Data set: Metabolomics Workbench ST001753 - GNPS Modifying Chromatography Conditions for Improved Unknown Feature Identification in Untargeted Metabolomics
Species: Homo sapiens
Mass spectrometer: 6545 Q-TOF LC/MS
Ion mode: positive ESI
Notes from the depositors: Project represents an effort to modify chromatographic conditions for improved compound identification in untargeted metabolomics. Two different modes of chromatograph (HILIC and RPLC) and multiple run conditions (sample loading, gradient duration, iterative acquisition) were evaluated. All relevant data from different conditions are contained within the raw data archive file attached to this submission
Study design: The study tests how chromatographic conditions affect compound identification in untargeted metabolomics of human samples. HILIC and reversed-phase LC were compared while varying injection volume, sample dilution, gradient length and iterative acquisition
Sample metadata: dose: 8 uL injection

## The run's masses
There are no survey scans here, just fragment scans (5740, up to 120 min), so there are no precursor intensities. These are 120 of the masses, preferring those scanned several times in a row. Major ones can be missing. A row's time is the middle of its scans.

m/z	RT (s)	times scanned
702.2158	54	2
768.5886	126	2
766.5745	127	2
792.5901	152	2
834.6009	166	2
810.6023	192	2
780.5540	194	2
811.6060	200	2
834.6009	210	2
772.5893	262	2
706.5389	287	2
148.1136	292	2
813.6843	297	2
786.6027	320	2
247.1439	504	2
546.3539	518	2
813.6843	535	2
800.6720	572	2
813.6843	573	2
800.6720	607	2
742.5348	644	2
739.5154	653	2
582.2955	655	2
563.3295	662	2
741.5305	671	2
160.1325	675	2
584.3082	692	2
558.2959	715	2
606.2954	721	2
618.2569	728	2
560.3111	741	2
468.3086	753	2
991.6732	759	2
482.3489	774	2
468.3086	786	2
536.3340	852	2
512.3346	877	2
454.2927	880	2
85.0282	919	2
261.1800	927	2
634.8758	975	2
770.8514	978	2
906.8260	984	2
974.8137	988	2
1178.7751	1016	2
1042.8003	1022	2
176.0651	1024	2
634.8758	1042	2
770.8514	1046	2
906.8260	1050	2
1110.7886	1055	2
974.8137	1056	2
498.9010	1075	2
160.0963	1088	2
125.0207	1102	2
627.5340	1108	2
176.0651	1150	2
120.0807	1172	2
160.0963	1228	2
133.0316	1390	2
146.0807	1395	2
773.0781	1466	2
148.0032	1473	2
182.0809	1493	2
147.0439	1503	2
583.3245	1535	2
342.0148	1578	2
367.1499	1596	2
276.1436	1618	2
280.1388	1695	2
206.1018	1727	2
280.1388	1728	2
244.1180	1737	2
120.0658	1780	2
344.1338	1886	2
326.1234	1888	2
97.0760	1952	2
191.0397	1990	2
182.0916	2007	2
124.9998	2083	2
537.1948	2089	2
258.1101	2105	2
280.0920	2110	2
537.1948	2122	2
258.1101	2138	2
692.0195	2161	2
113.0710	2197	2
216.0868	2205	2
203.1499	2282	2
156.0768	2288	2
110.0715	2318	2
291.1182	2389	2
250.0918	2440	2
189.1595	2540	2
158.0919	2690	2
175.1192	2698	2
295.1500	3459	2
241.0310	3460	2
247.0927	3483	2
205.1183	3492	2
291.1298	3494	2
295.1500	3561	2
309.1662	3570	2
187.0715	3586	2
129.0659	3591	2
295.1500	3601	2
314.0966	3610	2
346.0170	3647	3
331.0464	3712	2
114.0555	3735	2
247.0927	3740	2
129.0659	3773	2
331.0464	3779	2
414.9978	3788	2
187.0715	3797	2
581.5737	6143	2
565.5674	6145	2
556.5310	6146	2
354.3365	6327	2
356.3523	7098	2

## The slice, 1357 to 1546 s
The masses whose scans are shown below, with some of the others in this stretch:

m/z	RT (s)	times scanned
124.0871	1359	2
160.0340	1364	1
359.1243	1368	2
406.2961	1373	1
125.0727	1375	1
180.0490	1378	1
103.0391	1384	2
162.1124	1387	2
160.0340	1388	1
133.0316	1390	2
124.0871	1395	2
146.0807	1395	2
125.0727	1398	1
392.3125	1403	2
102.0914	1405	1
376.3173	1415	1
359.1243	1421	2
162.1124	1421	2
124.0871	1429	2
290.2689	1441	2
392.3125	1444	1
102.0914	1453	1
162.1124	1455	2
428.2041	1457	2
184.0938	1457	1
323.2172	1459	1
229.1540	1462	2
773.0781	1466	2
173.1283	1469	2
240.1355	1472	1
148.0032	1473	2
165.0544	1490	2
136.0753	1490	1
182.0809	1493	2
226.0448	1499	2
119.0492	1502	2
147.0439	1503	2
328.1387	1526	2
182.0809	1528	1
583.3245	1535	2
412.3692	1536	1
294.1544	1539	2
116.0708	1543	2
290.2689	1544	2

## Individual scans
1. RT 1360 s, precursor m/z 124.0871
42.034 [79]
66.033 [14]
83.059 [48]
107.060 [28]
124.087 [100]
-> Composition C6H10N3+; not identified further. Estimated probability 1.00.
Peak formulas, by exact mass:
- 42.034: C2H4N+ (C4H6N2 lost)
- 66.033: C4H4N+ (C2H6N2 lost)
- 83.059: C4H7N2+ (C2H3N lost)
- 107.060: C6H7N2+ (NH3 lost)
- 124.087: C6H10N3+ (precursor)

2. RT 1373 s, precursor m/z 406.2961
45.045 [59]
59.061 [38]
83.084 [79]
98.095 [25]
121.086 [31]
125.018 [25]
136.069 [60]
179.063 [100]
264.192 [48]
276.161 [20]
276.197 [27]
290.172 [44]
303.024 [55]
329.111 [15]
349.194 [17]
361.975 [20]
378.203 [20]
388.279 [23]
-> Fragments with one fitting formula: 121.086 C5H13O3+, 59.061 C2H7N2+. No formula scored well. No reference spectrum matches.

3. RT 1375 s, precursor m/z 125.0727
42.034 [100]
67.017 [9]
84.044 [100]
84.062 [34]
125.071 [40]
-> Composition C6H9N2O+; not identified further. Estimated probability 0.91.
Peak formulas, by exact mass:
- 42.034: C2H4N+ (C4H5NO lost)
- 67.017: C4H3O+ (C2H6N2 lost)
- 84.044: C4H6NO+ (C2H3N lost)
- 125.071: C6H9N2O+ (precursor)

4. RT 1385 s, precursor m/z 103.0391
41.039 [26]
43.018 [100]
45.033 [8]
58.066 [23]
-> Composition C4H7O3+; not identified further. Possibly formed in the source. Estimated probability 1.00.
Peak formulas, by exact mass:
- 41.039: C3H5+ (CH2O3 lost)
- 43.018: C2H3O+ (C2H4O2 lost)
- 45.033: C2H5O+ (C2H2O2 lost)

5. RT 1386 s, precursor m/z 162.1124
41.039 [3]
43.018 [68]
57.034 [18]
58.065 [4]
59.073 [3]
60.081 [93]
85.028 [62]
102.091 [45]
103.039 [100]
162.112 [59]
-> Composition C7H16NO3+; not identified further. Estimated probability 1.00. Class: Organonitrogen compounds.
Peak formulas, by exact mass:
- 43.018: C2H3O+
- 57.034: C3H5O+
- 60.081: C3H10N+
- 85.028: C4H5O2+
- 102.091: C5H12NO+ (C2H4O2 lost)
- 103.039: C4H7O3+ (C3H9N lost)
- 162.112: C7H16NO3+ (precursor)

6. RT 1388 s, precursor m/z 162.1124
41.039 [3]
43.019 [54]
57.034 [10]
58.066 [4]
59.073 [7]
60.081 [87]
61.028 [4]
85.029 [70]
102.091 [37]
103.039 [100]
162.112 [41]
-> Composition C7H16NO3+; not identified further. Estimated probability 1.00. Class: Organonitrogen compounds.
Peak formulas, by exact mass:
- 43.019: C2H3O+
- 57.034: C3H5O+
- 60.081: C3H10N+
- 85.029: C4H5O2+
- 102.091: C5H12NO+ (C2H4O2 lost)
- 103.039: C4H7O3+ (C3H9N lost)
- 162.112: C7H16NO3+ (precursor)

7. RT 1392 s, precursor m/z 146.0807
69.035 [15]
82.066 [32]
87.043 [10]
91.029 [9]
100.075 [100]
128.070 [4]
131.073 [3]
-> Ion C6H12NO3+, likely [M+H]+ of C6H11NO3; structure open. Estimated probability 0.97. Class: Carboxylic acids and derivatives.
Peak formulas, by exact mass:
- 82.066: C5H8N+ (CH2O2 + H2O lost)
- 100.075: C5H10NO+ (CH2O2 lost)
Chance of each structure for C6H11NO3 [M+H]+:
- CN1CC(O)CC1C(=O)O, p=23%
- O=C(O)C1CCC(O)CN1, p=9%
- not listed, p=68%

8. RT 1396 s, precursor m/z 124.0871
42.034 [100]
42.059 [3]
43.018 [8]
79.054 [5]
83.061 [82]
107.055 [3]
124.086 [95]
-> Composition C6H10N3+; not identified further. Estimated probability 1.00.
Peak formulas, by exact mass:
- 42.034: C2H4N+ (C4H6N2 lost)
- 83.061: C4H7N2+ (C2H3N lost)
- 124.086: C6H10N3+ (precursor)

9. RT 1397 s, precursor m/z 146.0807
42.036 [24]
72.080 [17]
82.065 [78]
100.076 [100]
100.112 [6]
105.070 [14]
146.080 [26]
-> Ion C6H12NO3+, likely [M+H]+ of C6H11NO3; structure open. Estimated probability 0.97. Class: Carboxylic acids and derivatives.
Peak formulas, by exact mass:
- 72.080: C4H10N+ (C2H2O3 lost)
- 82.065: C5H8N+ (CH2O2 + H2O lost)
- 100.076: C5H10NO+ (CH2O2 lost)
- 146.080: C6H12NO3+ (precursor)
Chance of each structure for C6H11NO3 [M+H]+:
- CN1CC(O)CC1C(=O)O, p=23%
- O=C(O)C1CCC(O)CN1, p=9%
- not listed, p=68%

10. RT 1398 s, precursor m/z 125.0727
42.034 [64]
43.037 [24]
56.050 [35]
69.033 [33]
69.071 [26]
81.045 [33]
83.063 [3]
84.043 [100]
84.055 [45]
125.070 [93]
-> Fragments with one fitting formula: 81.045 C4H5N2+, 56.050 C3H6N+, 42.034 C2H4N+. No formula scored well. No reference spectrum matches.

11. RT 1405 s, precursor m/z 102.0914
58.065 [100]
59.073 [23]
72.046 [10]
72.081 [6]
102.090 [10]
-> Composition C5H12NO+; not identified further. Estimated probability 0.97. Class: Organonitrogen compounds.
Peak formulas, by exact mass:
- 58.065: C3H8N+ (C2H4O lost)
- 72.081: C4H10N+ (CH2O lost)

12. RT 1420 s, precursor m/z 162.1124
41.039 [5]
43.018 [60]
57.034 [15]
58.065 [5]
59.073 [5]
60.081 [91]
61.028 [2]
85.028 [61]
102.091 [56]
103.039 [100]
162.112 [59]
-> Composition C7H16NO3+; not identified further. Estimated probability 1.00. Class: Organonitrogen compounds.
Peak formulas, by exact mass:
- 41.039: C3H5+
- 43.018: C2H3O+
- 57.034: C3H5O+
- 58.065: C3H8N+
- 60.081: C3H10N+
- 85.028: C4H5O2+
- 102.091: C5H12NO+ (C2H4O2 lost)
- 103.039: C4H7O3+ (C3H9N lost)
- 162.112: C7H16NO3+ (precursor)

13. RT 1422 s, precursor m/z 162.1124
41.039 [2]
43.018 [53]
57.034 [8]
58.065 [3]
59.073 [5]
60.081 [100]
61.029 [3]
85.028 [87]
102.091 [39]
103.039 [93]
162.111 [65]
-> Composition C7H16NO3+; not identified further. Estimated probability 1.00. Class: Organonitrogen compounds.
Peak formulas, by exact mass:
- 43.018: C2H3O+
- 57.034: C3H5O+
- 60.081: C3H10N+
- 85.028: C4H5O2+
- 102.091: C5H12NO+ (C2H4O2 lost)
- 103.039: C4H7O3+ (C3H9N lost)
- 162.111: C7H16NO3+ (precursor)

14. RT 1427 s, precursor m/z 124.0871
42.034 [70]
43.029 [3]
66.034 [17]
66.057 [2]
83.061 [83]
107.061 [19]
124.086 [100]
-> Composition C6H10N3+; not identified further. Estimated probability 1.00.
Peak formulas, by exact mass:
- 42.034: C2H4N+ (C4H6N2 lost)
- 66.034: C4H4N+ (C2H6N2 lost)
- 83.061: C4H7N2+ (C2H3N lost)
- 107.061: C6H7N2+ (NH3 lost)
- 124.086: C6H10N3+ (precursor)

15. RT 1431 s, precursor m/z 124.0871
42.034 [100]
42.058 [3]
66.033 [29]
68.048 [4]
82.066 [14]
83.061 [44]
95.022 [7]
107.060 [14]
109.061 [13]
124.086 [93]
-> Composition C6H10N3+; not identified further. Estimated probability 1.00.
Peak formulas, by exact mass:
- 42.034: C2H4N+ (C4H6N2 lost)
- 66.033: C4H4N+ (C2H6N2 lost)
- 82.066: C5H8N+ (CH2N2 lost)
- 83.061: C4H7N2+ (C2H3N lost)
- 107.060: C6H7N2+ (NH3 lost)
- 124.086: C6H10N3+ (precursor)

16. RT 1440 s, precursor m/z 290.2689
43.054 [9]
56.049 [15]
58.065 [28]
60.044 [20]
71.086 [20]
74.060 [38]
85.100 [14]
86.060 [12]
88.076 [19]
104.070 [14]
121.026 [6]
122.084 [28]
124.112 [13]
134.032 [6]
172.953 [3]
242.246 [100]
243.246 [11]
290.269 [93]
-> Composition C16H36NO3+; not identified further. Estimated probability 0.99. Class: Organonitrogen compounds.
Peak formulas, by exact mass:
- 43.054: C3H7+
- 56.049: C3H6N+
- 58.065: C3H8N+
- 60.044: C2H6NO+
- 71.086: C5H11+
- 74.060: C3H8NO+
- 85.100: C6H13+
- 86.060: C4H8NO+
- 88.076: C4H10NO+
- 104.070: C4H10NO2+
- 124.112: C8H14N+
- 242.246: C15H32NO+ (CH4O2 lost)
- 290.269: C16H36NO3+ (precursor)

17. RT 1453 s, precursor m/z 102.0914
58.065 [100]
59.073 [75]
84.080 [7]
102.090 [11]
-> Composition C5H12NO+; not identified further. Possibly formed in the source. Estimated probability 1.00.
Peak formulas, by exact mass:
- 58.065: C3H8N+ (C2H4O lost)
- 84.080: C5H10N+ (H2O lost)
- 102.090: C5H12NO+ (precursor)

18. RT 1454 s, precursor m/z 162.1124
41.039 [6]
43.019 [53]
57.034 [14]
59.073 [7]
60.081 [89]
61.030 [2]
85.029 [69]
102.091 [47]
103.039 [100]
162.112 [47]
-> Composition C7H16NO3+; not identified further. Estimated probability 1.00. Class: Organonitrogen compounds.
Peak formulas, by exact mass:
- 41.039: C3H5+
- 43.019: C2H3O+
- 57.034: C3H5O+
- 60.081: C3H10N+
- 85.029: C4H5O2+
- 102.091: C5H12NO+ (C2H4O2 lost)
- 103.039: C4H7O3+ (C3H9N lost)
- 162.112: C7H16NO3+ (precursor)

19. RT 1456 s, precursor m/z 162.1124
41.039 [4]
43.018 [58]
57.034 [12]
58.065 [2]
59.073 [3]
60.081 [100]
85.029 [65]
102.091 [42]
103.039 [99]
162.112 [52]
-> Composition C7H16NO3+; not identified further. Estimated probability 1.00. Class: Organonitrogen compounds.
Peak formulas, by exact mass:
- 43.018: C2H3O+
- 57.034: C3H5O+
- 60.081: C3H10N+
- 85.029: C4H5O2+
- 102.091: C5H12NO+ (C2H4O2 lost)
- 103.039: C4H7O3+ (C3H9N lost)
- 162.112: C7H16NO3+ (precursor)

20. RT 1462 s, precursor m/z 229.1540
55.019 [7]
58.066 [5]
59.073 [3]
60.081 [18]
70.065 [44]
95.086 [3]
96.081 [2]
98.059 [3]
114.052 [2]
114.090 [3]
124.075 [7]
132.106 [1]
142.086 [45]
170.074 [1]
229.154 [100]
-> Composition C11H21N2O3+; not identified further. Estimated probability 0.99. Class: Carboxylic acids and derivatives.
Peak formulas, by exact mass:
- 58.066: C3H8N+
- 60.081: C3H10N+
- 70.065: C4H8N+
- 95.086: C7H11+
- 96.081: C6H10N+
- 124.075: C7H10NO+
- 142.086: C7H12NO2+ (C4H9NO lost)
- 229.154: C11H21N2O3+ (precursor)

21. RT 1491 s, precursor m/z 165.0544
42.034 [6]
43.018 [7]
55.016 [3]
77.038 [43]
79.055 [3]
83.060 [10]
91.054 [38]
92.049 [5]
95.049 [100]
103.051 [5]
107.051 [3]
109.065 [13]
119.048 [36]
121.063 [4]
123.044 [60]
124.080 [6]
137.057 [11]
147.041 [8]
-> Composition C9H9O3+; not identified further. Estimated probability 1.00.
Peak formulas, by exact mass:
- 43.018: C2H3O+
- 77.038: C6H5+ (C3H4O3 lost)
- 91.054: C7H7+ (C2H2O3 lost)
- 95.049: C6H7O+ (C3H2O2 lost)
- 109.065: C7H9O+ (C2O2 lost)
- 123.044: C7H7O2+ (C2H2O lost)

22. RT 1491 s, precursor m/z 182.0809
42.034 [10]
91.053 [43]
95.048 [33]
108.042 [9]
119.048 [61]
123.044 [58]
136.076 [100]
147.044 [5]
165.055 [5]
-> Neutral formula C9H11NO3 ([M+H]+); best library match Tyrosine, SMILES NC(Cc1ccc(O)cc1)C(=O)O. Belongs to Carboxylic acids and derivatives.
Peak formulas, by exact mass:
- 91.053: C7H7+ (C2H5NO3 lost)
- 95.048: C6H7O+ (C3H5NO2 lost)
- 123.044: C7H7O2+ (C2H5NO lost)
- 136.076: C8H10NO+ (CH2O2 lost)
- 147.044: C9H7O2+ (H2O + NH3 lost)

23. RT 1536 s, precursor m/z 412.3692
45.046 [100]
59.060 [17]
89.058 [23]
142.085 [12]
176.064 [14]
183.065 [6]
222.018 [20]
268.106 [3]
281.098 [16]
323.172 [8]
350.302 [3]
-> Fragments with one fitting formula: 59.060 C2H7N2+. Ranked ion formulas (unconfirmed): C27H46N3+ 0.11. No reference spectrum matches.

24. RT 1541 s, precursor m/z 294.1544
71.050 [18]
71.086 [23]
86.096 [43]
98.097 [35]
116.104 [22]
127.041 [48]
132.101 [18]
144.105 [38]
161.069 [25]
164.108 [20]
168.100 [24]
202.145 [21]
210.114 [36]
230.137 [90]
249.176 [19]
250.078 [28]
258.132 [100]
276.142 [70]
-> Ion C12H24NO7+, likely [M+H]+ of C12H23NO7; structure open.

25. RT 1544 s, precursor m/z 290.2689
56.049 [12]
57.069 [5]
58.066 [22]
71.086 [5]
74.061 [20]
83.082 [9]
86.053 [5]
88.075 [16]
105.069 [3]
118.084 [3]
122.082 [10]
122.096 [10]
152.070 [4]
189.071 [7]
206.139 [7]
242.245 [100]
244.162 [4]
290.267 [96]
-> Fragments with one fitting formula: 88.075 C4H10NO+, 74.061 C3H8NO+, 58.066 C3H8N+, 57.069 C4H9+, 56.049 C3H6N+. No formula scored well. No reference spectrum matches.

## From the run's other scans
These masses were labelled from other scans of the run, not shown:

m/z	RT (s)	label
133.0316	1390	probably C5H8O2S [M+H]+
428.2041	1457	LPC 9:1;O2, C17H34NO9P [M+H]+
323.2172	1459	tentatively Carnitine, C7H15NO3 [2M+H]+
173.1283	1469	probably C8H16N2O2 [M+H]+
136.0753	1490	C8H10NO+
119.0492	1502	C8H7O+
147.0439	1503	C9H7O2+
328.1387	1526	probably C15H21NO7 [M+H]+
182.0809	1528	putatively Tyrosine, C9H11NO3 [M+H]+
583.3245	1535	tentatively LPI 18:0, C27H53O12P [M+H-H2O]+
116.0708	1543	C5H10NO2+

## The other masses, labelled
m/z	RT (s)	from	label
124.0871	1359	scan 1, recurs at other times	C6H10N3+ (perhaps background, or a peak's tail)
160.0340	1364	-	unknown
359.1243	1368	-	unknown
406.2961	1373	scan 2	unknown
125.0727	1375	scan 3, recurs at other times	C6H9N2O+ (perhaps background, or a peak's tail)
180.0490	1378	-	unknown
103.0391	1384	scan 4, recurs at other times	C4H7O3+ (perhaps background, or a peak's tail)
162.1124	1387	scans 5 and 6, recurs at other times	C7H16NO3+ (perhaps background, or a peak's tail)
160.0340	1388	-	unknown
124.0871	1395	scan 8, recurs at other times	C6H10N3+ (perhaps background, or a peak's tail)
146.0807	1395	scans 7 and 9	probably C6H11NO3 [M+H]+
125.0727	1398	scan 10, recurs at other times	unknown (perhaps background, or a peak's tail)
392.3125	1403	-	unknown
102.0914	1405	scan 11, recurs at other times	C5H12NO+ (perhaps background, or a peak's tail)
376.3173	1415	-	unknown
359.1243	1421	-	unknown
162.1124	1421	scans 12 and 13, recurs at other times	C7H16NO3+ (perhaps background, or a peak's tail)
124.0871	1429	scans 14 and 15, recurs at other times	C6H10N3+ (perhaps background, or a peak's tail)
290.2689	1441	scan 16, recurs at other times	C16H36NO3+ (perhaps background, or a peak's tail)
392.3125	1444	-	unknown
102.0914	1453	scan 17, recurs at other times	C5H12NO+ (perhaps background, or a peak's tail)
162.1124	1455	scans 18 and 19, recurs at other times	C7H16NO3+ (perhaps background, or a peak's tail)
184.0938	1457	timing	probably [M+Na]+ of the molecule that gives 323.2172 (tentatively Carnitine)
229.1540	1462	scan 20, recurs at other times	C11H21N2O3+ (perhaps background, or a peak's tail)
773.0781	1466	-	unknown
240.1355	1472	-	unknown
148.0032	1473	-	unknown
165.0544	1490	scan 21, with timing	probably [M+H-NH3]+ of the molecule that gives 182.0809 (putatively Tyrosine)
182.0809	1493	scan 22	putatively Tyrosine, C9H11NO3 [M+H]+
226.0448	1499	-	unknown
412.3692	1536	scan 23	unknown
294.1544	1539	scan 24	probably C12H23NO7 [M+H]+
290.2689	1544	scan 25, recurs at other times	unknown (perhaps background, or a peak's tail)

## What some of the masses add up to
- At 1459 s, 2 masses probably come from one molecule, tentatively Carnitine (C7H15NO3): 323.2172 [2M+H]+ and 184.0938 [M+Na]+.
- At 1493 s, 2 masses probably come from one molecule, putatively Tyrosine (C9H11NO3): 182.0809 [M+H]+ and 165.0544 [M+H-NH3]+.